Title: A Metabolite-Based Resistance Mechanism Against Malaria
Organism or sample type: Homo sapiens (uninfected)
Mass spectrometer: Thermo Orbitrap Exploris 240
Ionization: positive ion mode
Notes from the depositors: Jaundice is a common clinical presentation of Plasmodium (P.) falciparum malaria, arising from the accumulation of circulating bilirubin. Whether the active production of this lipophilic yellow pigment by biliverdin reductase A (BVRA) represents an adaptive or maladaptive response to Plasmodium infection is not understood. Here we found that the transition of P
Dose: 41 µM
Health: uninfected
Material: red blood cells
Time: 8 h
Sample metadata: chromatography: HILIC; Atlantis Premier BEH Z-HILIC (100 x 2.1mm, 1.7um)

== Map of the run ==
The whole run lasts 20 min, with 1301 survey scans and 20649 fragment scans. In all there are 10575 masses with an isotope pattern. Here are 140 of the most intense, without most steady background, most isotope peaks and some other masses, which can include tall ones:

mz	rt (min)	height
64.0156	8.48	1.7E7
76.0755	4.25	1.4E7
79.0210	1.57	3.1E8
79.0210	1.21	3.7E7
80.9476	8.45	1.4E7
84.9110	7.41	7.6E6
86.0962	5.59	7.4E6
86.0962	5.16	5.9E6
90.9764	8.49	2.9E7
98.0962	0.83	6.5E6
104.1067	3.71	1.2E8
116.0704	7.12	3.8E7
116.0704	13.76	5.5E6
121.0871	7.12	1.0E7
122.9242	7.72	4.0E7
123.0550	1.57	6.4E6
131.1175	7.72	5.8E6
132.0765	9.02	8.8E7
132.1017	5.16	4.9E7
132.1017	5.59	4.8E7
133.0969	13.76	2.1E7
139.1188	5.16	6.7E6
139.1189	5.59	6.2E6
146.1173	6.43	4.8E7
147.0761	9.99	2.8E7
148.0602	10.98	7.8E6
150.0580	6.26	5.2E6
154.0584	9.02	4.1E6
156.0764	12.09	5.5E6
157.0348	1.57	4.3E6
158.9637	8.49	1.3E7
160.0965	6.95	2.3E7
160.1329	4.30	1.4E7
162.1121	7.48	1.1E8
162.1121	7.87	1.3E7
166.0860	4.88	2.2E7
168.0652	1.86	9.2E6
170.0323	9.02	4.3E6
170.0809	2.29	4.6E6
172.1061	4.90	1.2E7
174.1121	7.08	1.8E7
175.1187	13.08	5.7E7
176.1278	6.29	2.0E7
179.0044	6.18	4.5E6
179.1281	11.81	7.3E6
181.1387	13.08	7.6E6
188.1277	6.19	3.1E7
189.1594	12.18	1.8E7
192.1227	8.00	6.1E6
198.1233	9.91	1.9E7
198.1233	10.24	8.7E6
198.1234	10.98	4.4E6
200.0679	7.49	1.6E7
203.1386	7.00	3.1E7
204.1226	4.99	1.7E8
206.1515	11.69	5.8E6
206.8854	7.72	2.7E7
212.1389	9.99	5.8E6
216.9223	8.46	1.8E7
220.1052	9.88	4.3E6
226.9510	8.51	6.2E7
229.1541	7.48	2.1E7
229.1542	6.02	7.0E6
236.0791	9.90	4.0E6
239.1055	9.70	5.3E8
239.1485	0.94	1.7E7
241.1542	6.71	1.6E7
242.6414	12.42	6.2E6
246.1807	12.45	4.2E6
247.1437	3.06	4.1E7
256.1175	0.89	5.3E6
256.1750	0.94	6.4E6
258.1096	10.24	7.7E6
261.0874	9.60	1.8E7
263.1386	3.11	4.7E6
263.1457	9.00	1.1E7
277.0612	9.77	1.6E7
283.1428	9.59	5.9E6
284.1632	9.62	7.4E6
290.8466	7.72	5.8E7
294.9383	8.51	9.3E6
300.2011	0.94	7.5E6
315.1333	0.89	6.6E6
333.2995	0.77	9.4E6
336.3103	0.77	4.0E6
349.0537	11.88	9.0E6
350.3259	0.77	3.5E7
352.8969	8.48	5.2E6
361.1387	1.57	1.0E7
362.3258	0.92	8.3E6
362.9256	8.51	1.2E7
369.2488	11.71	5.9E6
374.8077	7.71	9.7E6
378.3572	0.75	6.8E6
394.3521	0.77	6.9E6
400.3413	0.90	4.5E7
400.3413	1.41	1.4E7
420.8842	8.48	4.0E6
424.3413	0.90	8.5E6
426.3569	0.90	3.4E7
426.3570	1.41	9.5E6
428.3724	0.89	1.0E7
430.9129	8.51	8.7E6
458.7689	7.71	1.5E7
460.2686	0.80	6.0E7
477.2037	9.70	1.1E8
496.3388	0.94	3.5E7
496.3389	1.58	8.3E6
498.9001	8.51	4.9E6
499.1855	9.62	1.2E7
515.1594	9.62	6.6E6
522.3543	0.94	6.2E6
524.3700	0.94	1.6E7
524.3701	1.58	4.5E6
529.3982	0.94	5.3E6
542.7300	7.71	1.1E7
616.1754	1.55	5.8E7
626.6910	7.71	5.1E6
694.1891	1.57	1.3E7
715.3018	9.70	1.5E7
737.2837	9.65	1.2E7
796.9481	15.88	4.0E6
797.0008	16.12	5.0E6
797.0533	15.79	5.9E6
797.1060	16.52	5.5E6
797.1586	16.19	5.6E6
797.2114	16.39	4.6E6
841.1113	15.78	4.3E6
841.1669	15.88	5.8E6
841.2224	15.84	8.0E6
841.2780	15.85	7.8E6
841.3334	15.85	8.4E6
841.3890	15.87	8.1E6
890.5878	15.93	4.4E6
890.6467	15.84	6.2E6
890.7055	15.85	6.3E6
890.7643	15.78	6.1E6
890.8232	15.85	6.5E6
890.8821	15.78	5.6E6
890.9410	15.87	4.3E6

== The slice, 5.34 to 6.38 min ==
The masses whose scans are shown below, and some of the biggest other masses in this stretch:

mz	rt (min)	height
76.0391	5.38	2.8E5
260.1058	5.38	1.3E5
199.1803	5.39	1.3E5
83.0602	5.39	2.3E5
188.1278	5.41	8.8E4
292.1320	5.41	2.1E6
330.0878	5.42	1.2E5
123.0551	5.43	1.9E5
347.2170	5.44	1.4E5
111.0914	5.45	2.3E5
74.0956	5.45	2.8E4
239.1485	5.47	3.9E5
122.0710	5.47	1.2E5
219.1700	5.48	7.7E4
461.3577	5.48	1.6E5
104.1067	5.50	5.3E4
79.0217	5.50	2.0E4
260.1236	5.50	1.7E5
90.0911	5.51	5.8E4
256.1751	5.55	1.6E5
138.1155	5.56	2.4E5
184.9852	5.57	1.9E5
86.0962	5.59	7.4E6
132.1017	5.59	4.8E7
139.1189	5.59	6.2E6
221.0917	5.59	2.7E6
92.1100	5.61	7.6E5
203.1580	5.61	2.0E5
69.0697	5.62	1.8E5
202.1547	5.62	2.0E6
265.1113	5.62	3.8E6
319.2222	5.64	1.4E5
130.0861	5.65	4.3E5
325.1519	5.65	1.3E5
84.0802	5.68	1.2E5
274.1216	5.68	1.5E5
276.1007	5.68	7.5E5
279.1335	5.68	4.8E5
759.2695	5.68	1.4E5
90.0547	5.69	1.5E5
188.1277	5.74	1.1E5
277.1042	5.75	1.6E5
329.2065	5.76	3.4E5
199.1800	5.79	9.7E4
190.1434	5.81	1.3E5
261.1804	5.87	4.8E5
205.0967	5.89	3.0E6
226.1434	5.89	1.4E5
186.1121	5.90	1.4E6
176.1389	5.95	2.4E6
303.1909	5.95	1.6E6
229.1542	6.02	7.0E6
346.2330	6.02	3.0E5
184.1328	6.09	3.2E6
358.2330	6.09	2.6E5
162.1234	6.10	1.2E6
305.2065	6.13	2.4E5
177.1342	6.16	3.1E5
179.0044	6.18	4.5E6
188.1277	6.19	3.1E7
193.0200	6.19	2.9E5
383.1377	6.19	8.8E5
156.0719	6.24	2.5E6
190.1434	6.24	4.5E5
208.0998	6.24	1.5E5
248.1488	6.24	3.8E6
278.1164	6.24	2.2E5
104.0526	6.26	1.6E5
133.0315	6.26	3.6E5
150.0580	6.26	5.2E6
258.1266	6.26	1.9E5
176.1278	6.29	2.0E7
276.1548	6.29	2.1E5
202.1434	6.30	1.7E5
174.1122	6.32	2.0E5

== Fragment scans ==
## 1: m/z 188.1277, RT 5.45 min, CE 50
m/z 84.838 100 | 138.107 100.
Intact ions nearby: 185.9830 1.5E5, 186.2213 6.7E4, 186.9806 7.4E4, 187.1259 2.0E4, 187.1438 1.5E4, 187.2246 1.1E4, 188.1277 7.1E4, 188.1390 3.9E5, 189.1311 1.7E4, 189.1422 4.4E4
Best ion formula, uncertain: C9H18NO3+. This scan alone may not settle the call. Some main peaks are unassigned, so the spectrum may be mixed. The spectrum may be mixed.

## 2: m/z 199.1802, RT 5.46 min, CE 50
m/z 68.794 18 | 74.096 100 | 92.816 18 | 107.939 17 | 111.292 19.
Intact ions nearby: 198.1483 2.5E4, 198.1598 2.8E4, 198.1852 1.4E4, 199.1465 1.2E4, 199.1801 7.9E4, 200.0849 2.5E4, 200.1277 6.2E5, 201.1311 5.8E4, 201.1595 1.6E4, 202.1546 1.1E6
Ion C11H23N2O+, likely [M+H]+ of C11H22N2O; structure open. This scan alone may not settle the call.
Fragment ions:
  m/z 74.096 C4H12N+ (C7H11NO lost)
Chance of each structure for C11H22N2O [M+H]+:
  3-cyclohexyl-1,1-diethylurea, CCN(CC)C(=O)NC1CCCCC1 35%
  other 65%

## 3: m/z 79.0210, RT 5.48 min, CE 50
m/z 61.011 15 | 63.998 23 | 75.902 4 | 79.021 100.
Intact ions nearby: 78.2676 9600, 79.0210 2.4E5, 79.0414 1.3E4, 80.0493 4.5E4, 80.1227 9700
Tentatively Dimethyl sulfoxide, C[S+](C)[O-] or a related isomer (C2H6OS, [M+H]+).
Fragment ions:
  m/z 79.021 C2H7OS+ (precursor)
  m/z 61.011 C2H5S+ (H2O lost)
Chance of each structure for C2H6OS [M+H]+:
  Dimethyl sulfoxide, C[S+](C)[O-] 43%
  2-Mercaptoethanol, OCCS 8%
  1-sulfanylethanol, CC(O)S 8%
  other 41%

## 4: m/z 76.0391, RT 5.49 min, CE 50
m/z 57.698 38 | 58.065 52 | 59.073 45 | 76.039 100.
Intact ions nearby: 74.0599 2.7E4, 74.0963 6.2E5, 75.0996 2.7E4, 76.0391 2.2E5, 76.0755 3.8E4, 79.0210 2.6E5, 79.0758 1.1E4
The ion is C2H6NO2+.

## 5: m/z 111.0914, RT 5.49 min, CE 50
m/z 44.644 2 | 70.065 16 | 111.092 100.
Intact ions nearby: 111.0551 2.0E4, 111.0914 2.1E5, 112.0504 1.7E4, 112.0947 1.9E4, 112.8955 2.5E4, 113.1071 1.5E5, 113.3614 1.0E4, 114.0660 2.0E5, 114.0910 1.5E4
The ion is C6H11N2+. This scan alone may not settle the call.
Fragment ions:
  m/z 111.092 C6H11N2+ (precursor)
  m/z 70.065 C4H8N+ (C2H3N lost)

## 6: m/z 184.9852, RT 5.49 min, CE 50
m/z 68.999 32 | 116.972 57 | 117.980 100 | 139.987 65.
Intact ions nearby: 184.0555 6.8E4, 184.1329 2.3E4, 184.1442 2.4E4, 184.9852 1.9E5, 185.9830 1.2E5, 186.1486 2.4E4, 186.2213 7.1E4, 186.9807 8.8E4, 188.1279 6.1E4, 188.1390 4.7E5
Reads as inorganic or metal-containing ion.

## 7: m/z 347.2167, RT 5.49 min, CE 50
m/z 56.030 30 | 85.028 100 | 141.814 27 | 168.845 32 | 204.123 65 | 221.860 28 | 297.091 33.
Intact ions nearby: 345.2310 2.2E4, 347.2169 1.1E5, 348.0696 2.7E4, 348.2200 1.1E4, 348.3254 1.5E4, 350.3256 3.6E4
The ion is C16H31N2O6+. This scan alone may not settle the call.
Fragment ions:
  m/z 204.123 C9H18NO4+ (C7H13NO2 lost)
  m/z 85.028 C4H5O2+

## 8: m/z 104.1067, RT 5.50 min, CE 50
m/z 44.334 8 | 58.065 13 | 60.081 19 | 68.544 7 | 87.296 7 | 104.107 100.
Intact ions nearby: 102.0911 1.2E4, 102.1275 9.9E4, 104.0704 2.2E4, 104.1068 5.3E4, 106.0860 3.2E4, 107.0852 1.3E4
Best structure, with high confidence: Choline, C[N+](C)(C)CCO (C5H14NO, [M]+). Likely class: Organonitrogen compounds.
Fragment ions:
  m/z 104.107 C5H14NO+ (precursor)
  m/z 60.081 C3H10N+ protonated trimethylamine
  m/z 58.065 C3H8N+ dimethyliminium
Chance of each structure for C5H14NO [M]+:
  Choline, C[N+](C)(C)CCO 93%
  other 7%

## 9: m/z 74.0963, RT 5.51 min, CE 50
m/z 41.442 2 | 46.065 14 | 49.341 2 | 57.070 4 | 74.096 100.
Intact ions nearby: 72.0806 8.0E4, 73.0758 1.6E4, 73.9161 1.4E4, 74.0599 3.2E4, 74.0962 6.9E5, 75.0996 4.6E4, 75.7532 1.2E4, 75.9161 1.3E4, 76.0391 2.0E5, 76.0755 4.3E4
The ion is C4H12N+. Likely class: Organonitrogen compounds.
Fragment ions:
  m/z 74.096 C4H12N+ (precursor)
  m/z 57.070 C4H9+ (NH3 lost)
  m/z 46.065 C2H8N+ (C2H4 lost)

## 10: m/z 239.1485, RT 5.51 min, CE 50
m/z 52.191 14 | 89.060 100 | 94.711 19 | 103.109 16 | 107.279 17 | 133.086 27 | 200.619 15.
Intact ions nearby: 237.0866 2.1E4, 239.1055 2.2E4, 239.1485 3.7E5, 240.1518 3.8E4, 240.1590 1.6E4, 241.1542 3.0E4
Ion C10H23O6+, likely [M+H]+ of C10H22O6; structure open.
Fragment ions:
  m/z 133.086 C6H13O3+ (C4H10O3 lost)
  m/z 89.060 C4H9O2+ (C6H14O4 lost)
Chance of each structure for C10H22O6 [M+H]+:
  pentaethylene glycol, OCCOCCOCCOCCOCCO 42%
  other 58%

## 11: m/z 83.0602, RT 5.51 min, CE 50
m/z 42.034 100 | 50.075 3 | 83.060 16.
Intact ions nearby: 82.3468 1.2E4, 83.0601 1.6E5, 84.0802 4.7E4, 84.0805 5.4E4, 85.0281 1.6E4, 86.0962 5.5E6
The ion is C4H7N2+. This scan alone may not settle the call.
Fragment ions:
  m/z 83.060 C4H7N2+ (precursor)
  m/z 42.034 C2H4N+ (C2H3N lost)

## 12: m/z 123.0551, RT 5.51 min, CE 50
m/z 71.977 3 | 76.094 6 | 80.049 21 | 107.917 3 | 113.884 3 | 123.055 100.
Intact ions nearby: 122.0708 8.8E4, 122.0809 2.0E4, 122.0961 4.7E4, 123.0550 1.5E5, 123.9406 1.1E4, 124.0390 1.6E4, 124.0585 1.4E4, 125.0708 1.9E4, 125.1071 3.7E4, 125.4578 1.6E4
Ion C6H7N2O+, likely [M+H]+ of C6H6N2O; structure open.
Fragment ions:
  m/z 123.055 C6H7N2O+ (precursor)
  m/z 80.049 C5H6N+ (HNCO lost)
Chance of each structure for C6H6N2O [M+H]+:
  Nicotinamide, NC(=O)c1cccnc1 48%
  Isonicotinamide, NC(=O)c1ccncc1 13%
  4H-pyrrolo[1,2-e][1,2,5]oxadiazine, C1=NOc2cccn2C1 8%
  other 31%

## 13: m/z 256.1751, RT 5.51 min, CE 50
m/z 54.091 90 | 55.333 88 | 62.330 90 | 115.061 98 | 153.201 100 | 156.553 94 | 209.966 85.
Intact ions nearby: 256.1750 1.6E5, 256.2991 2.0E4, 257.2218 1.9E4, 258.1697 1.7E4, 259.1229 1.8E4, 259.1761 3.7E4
The ion is C10H26NO6+. This ion alone may not settle the call. Some main peaks are unassigned, so the spectrum may be mixed.

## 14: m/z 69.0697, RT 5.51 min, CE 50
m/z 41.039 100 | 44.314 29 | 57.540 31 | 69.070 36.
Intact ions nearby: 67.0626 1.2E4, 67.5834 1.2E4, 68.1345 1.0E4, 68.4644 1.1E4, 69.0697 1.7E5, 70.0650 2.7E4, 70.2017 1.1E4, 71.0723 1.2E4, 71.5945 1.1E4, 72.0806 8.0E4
The ion is C5H9+. This scan alone may not settle the call.
Fragment ions:
  m/z 69.070 C5H9+ (precursor)
  m/z 41.039 C3H5+ (C2H4 lost)

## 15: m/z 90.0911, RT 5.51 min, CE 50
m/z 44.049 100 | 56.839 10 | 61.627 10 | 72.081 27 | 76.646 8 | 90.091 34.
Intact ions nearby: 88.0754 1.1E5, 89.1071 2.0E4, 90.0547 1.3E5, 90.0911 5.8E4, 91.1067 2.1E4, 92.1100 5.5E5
Ion C4H12NO+, likely [M+H]+ of C4H11NO; structure open. Likely class: Organonitrogen compounds. The spectrum may be mixed.
Fragment ions:
  m/z 90.091 C4H12NO+ (precursor)
  m/z 72.081 C4H10N+ (H2O lost)
  m/z 44.049 C2H6N+ (C2H6O lost)
Chance of each structure for C4H11NO [M+H]+:
  Dimethylethanolamine, CN(C)CCO 38%
  2-(ethylamino)ethanol, CCNCCO 12%
  3-(methylamino)propan-1-ol, CNCCCO 4%
  other 46%

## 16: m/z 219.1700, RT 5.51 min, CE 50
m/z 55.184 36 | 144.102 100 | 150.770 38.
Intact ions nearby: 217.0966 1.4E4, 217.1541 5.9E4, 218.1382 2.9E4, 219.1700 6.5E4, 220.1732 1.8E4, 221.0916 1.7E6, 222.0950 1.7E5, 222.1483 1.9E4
Ion C10H23N2O3+, likely [M+H]+ of C10H22N2O3; structure open. This scan alone may not settle the call.
Fragment ions:
  m/z 144.102 C7H14NO2+ (C3H9NO lost)

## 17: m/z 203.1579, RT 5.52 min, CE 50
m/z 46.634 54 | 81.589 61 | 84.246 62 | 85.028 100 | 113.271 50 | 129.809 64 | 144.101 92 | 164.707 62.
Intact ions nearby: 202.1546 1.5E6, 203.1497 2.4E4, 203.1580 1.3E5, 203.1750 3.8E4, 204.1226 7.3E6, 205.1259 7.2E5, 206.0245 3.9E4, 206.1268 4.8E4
The ion is C9H20N3O2+. The selected precursor is its M+1 isotope peak.

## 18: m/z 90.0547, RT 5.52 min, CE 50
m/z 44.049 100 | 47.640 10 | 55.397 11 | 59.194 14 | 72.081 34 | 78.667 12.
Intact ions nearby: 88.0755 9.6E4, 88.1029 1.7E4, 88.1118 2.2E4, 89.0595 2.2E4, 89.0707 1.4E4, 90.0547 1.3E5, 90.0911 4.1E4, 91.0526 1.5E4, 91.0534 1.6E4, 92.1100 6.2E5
Tentatively Alanine, CC(N)C(=O)O (C3H7NO2, [M+H]+). Likely class: Carboxylic acids and derivatives.
Fragment ions:
  m/z 44.049 C2H6N+ (CH2O2 lost)
Chance of each structure for C3H7NO2 [M+H]+:
  Alanine, CC(N)C(=O)O 51%
  Sarcosine, CNCC(=O)O 13%
  other 36%

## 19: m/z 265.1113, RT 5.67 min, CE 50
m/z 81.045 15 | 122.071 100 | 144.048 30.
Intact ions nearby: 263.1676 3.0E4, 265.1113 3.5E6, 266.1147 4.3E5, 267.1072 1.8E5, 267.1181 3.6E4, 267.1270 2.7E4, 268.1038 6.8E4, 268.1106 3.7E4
The ion is C12H17N4OS+. Likely class: Diazines.
Fragment ions:
  m/z 144.048 C6H10NOS+ (C6H7N3 lost)
  m/z 122.071 C6H8N3+ (C6H9NOS lost)
  m/z 81.045 C4H5N2+ (C8H12N2OS lost)

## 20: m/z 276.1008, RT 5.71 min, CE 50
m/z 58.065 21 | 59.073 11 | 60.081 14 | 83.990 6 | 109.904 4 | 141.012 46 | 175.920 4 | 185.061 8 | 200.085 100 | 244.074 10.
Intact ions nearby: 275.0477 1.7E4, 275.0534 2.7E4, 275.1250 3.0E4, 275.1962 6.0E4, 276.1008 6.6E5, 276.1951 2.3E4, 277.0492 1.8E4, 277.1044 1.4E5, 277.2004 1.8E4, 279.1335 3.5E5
Best formula C10H17N3O4S as [M+H]+; not identified further.
Fragment ions:
  m/z 244.074 C9H14N3O3S+ (CH4O lost)
  m/z 200.085 C8H14N3OS+ (C2H4O3 lost)
  m/z 141.012 C5H5N2OS+ (C5H13NO3 lost)
  m/z 83.990 C3H2NS+ (C7H16N2O4 lost)
  m/z 60.081 C3H10N+
  m/z 58.065 C3H8N+

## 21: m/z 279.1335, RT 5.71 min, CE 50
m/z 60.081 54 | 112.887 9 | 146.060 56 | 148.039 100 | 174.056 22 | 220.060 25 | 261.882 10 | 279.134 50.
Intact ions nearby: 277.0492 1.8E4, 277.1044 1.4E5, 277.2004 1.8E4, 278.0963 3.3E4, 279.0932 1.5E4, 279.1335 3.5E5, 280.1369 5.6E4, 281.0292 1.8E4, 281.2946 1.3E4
Best ion formula, uncertain: C14H19N2O4+.
Fragment ions:
  m/z 279.134 C14H19N2O4+ (precursor)
  m/z 220.060 C11H10NO4+ (C3H9N lost)
  m/z 148.039 C8H6NO2+ (C6H13NO2 lost)
  m/z 146.060 C9H8NO+ (C5H11NO3 lost)
  m/z 60.081 C3H10N+

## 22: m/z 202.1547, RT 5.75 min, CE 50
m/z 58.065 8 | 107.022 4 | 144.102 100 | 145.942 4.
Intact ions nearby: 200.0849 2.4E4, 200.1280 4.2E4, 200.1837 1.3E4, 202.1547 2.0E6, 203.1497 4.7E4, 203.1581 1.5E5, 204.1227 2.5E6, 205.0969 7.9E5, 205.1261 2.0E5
The ion is C9H20N3O2+.
Fragment ions:
  m/z 144.102 C7H14NO2+ (C2H6N2 lost)
  m/z 58.065 C3H8N+ (C6H12N2O2 lost)

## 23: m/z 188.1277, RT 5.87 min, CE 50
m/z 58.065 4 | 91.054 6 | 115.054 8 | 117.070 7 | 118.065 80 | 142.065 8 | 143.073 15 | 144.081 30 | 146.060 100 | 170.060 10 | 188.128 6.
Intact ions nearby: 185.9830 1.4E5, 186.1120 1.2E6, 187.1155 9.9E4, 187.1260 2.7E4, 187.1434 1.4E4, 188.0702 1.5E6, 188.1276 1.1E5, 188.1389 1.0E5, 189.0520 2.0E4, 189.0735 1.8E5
Best ion formula, uncertain: C9H18NO3+. This scan alone may not settle the call. Some main peaks are unassigned, so the spectrum may be mixed. The spectrum may be mixed.

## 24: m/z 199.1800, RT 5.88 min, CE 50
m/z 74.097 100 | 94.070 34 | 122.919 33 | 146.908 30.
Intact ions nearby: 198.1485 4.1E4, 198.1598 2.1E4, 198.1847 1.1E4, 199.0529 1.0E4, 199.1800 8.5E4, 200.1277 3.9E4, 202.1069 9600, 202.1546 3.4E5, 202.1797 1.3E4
Ion C11H23N2O+, likely [M+H]+ of C11H22N2O; structure open. Likely class: Organic carbonic acids and derivatives. This scan alone may not settle the call.
Fragment ions:
  m/z 74.097 C4H12N+ (C7H11NO lost)
Chance of each structure for C11H22N2O [M+H]+:
  3-cyclohexyl-1,1-diethylurea, CCN(CC)C(=O)NC1CCCCC1 36%
  other 64%

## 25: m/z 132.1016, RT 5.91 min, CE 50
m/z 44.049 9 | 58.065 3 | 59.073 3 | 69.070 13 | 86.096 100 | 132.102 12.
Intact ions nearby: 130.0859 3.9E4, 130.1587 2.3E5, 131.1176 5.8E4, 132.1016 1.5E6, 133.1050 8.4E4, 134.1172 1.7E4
[M+H]+ of C6H13NO2; probably Leucine, CC(C)CC(N)C(=O)O or a near isomer. Likely class: Carboxylic acids and derivatives.
Fragment ions:
  m/z 132.102 C6H14NO2+ (precursor)
  m/z 86.096 C5H12N+ (CH2O2 lost)
  m/z 69.070 C5H9+ (CH5NO2 lost)
  m/z 44.049 C2H6N+ (C4H8O2 lost)

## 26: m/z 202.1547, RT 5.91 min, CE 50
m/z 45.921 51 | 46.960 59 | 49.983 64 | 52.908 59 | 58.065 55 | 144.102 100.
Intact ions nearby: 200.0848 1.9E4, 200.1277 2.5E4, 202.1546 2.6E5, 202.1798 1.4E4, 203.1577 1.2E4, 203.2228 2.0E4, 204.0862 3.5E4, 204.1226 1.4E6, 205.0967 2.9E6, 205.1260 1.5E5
The ion is C9H20N3O2+. This scan alone may not settle the call. Some main peaks are unassigned, so the spectrum may be mixed.

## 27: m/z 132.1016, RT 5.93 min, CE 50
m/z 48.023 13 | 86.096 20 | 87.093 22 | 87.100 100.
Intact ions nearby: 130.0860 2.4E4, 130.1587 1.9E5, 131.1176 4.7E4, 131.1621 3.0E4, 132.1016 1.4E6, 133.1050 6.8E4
Ion C6H14NO2+, likely [M+H]+ of C6H13NO2; structure open. Some main peaks are unassigned, so the spectrum may be mixed.

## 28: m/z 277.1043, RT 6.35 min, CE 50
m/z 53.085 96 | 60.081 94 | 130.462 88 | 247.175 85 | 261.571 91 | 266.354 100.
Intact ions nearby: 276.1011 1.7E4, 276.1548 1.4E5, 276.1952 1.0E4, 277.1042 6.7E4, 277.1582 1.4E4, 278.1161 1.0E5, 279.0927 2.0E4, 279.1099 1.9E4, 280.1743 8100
Best ion formula, uncertain: C10H22KO6+. This ion alone may not settle the call. Some main peaks are unassigned, so the spectrum may be mixed.

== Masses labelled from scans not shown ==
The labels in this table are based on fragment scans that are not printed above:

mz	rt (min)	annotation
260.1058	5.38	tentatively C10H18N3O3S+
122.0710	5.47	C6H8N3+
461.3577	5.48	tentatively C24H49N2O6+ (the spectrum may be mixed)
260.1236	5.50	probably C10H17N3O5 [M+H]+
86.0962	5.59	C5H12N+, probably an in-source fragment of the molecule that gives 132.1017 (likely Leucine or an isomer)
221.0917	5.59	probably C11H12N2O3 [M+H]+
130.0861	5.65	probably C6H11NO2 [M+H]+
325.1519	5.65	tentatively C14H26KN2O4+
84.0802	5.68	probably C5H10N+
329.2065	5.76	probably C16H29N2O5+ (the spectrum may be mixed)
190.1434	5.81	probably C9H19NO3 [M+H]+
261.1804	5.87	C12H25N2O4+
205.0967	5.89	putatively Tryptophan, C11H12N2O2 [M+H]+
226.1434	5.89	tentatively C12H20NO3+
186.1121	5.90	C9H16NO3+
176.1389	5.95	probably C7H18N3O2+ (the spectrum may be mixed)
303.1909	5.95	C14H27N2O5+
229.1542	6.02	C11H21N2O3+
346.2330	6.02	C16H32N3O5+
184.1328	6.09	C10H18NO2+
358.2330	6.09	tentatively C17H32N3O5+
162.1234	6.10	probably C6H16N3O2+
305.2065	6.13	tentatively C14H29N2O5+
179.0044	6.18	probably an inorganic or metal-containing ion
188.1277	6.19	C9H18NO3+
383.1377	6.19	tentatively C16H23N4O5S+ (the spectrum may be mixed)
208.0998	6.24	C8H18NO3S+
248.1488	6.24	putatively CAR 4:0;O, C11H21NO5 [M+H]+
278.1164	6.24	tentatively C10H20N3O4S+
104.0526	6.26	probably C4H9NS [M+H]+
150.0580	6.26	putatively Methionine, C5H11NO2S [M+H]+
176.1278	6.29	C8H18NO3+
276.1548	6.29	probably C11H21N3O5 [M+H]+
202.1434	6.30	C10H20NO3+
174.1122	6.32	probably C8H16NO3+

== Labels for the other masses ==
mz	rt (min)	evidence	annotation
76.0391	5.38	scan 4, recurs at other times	probably C2H6NO2+ (perhaps background, or a peak's tail)
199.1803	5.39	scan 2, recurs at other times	probably C11H22N2O [M+H]+ (perhaps background, or a peak's tail)
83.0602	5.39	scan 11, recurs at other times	probably C4H7N2+ (perhaps background, or a peak's tail)
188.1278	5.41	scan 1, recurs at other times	tentatively C9H18NO3+ (the spectrum may be mixed) (perhaps background, or a peak's tail)
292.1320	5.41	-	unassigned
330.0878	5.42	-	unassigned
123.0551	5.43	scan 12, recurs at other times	probably C6H6N2O [M+H]+ (perhaps background, or a peak's tail)
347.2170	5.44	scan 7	probably C16H31N2O6+
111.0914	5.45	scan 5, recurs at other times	probably C6H11N2+ (perhaps background, or a peak's tail)
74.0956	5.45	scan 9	C4H12N+
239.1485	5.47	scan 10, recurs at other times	probably C10H22O6 [M+H]+ (perhaps background, or a peak's tail)
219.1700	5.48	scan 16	probably C10H22N2O3 [M+H]+
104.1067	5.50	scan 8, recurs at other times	Choline, C5H14NO [M]+ (perhaps background, or a peak's tail)
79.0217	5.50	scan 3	tentatively Dimethyl sulfoxide or an isomer, C2H6OS [M+H]+, usually a lab contaminant
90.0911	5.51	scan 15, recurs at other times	probably C4H11NO [M+H]+ (the spectrum may be mixed) (perhaps background, or a peak's tail)
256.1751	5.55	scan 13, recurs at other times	probably C10H26NO6+ (the spectrum may be mixed) (perhaps background, or a peak's tail)
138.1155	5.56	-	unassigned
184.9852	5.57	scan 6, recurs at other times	probably an inorganic or metal-containing ion (perhaps background, or a peak's tail)
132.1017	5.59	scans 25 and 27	likely Leucine or an isomer, C6H13NO2 [M+H]+
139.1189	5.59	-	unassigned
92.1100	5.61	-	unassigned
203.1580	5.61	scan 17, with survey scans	probably an isotope peak of 202.1547
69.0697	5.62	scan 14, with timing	C5H9+, probably an in-source fragment of the molecule that gives 132.1017 (likely Leucine or an isomer)
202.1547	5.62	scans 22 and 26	C9H20N3O2+
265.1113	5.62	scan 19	C12H17N4OS+
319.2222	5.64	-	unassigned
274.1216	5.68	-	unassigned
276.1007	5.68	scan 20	probably C10H17N3O4S [M+H]+
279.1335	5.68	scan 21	tentatively C14H19N2O4+
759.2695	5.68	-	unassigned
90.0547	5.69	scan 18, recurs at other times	tentatively Alanine, C3H7NO2 [M+H]+ (perhaps background, or a peak's tail)
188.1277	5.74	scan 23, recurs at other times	tentatively C9H18NO3+ (the spectrum may be mixed) (perhaps background, or a peak's tail)
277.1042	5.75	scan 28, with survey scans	probably an isotope peak of 276.1007, and not the ion that its scan alone suggests
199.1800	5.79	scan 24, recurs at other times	probably C11H22N2O [M+H]+ (perhaps background, or a peak's tail)
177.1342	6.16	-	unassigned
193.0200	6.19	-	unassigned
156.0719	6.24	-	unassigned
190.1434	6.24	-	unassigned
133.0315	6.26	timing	probably [M+H-NH3]+ of the molecule that gives 150.0580 (putatively Methionine)
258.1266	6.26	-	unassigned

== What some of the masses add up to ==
- At 5.59 min, 3 masses probably come from one molecule, likely Leucine or an isomer (C6H13NO2): 132.1017 [M+H]+, 69.0697 fragment and 86.0962 fragment.
- At 6.26 min, 2 masses probably come from one molecule, putatively Methionine (C5H11NO2S): 150.0580 [M+H]+ and 133.0315 [M+H-NH3]+.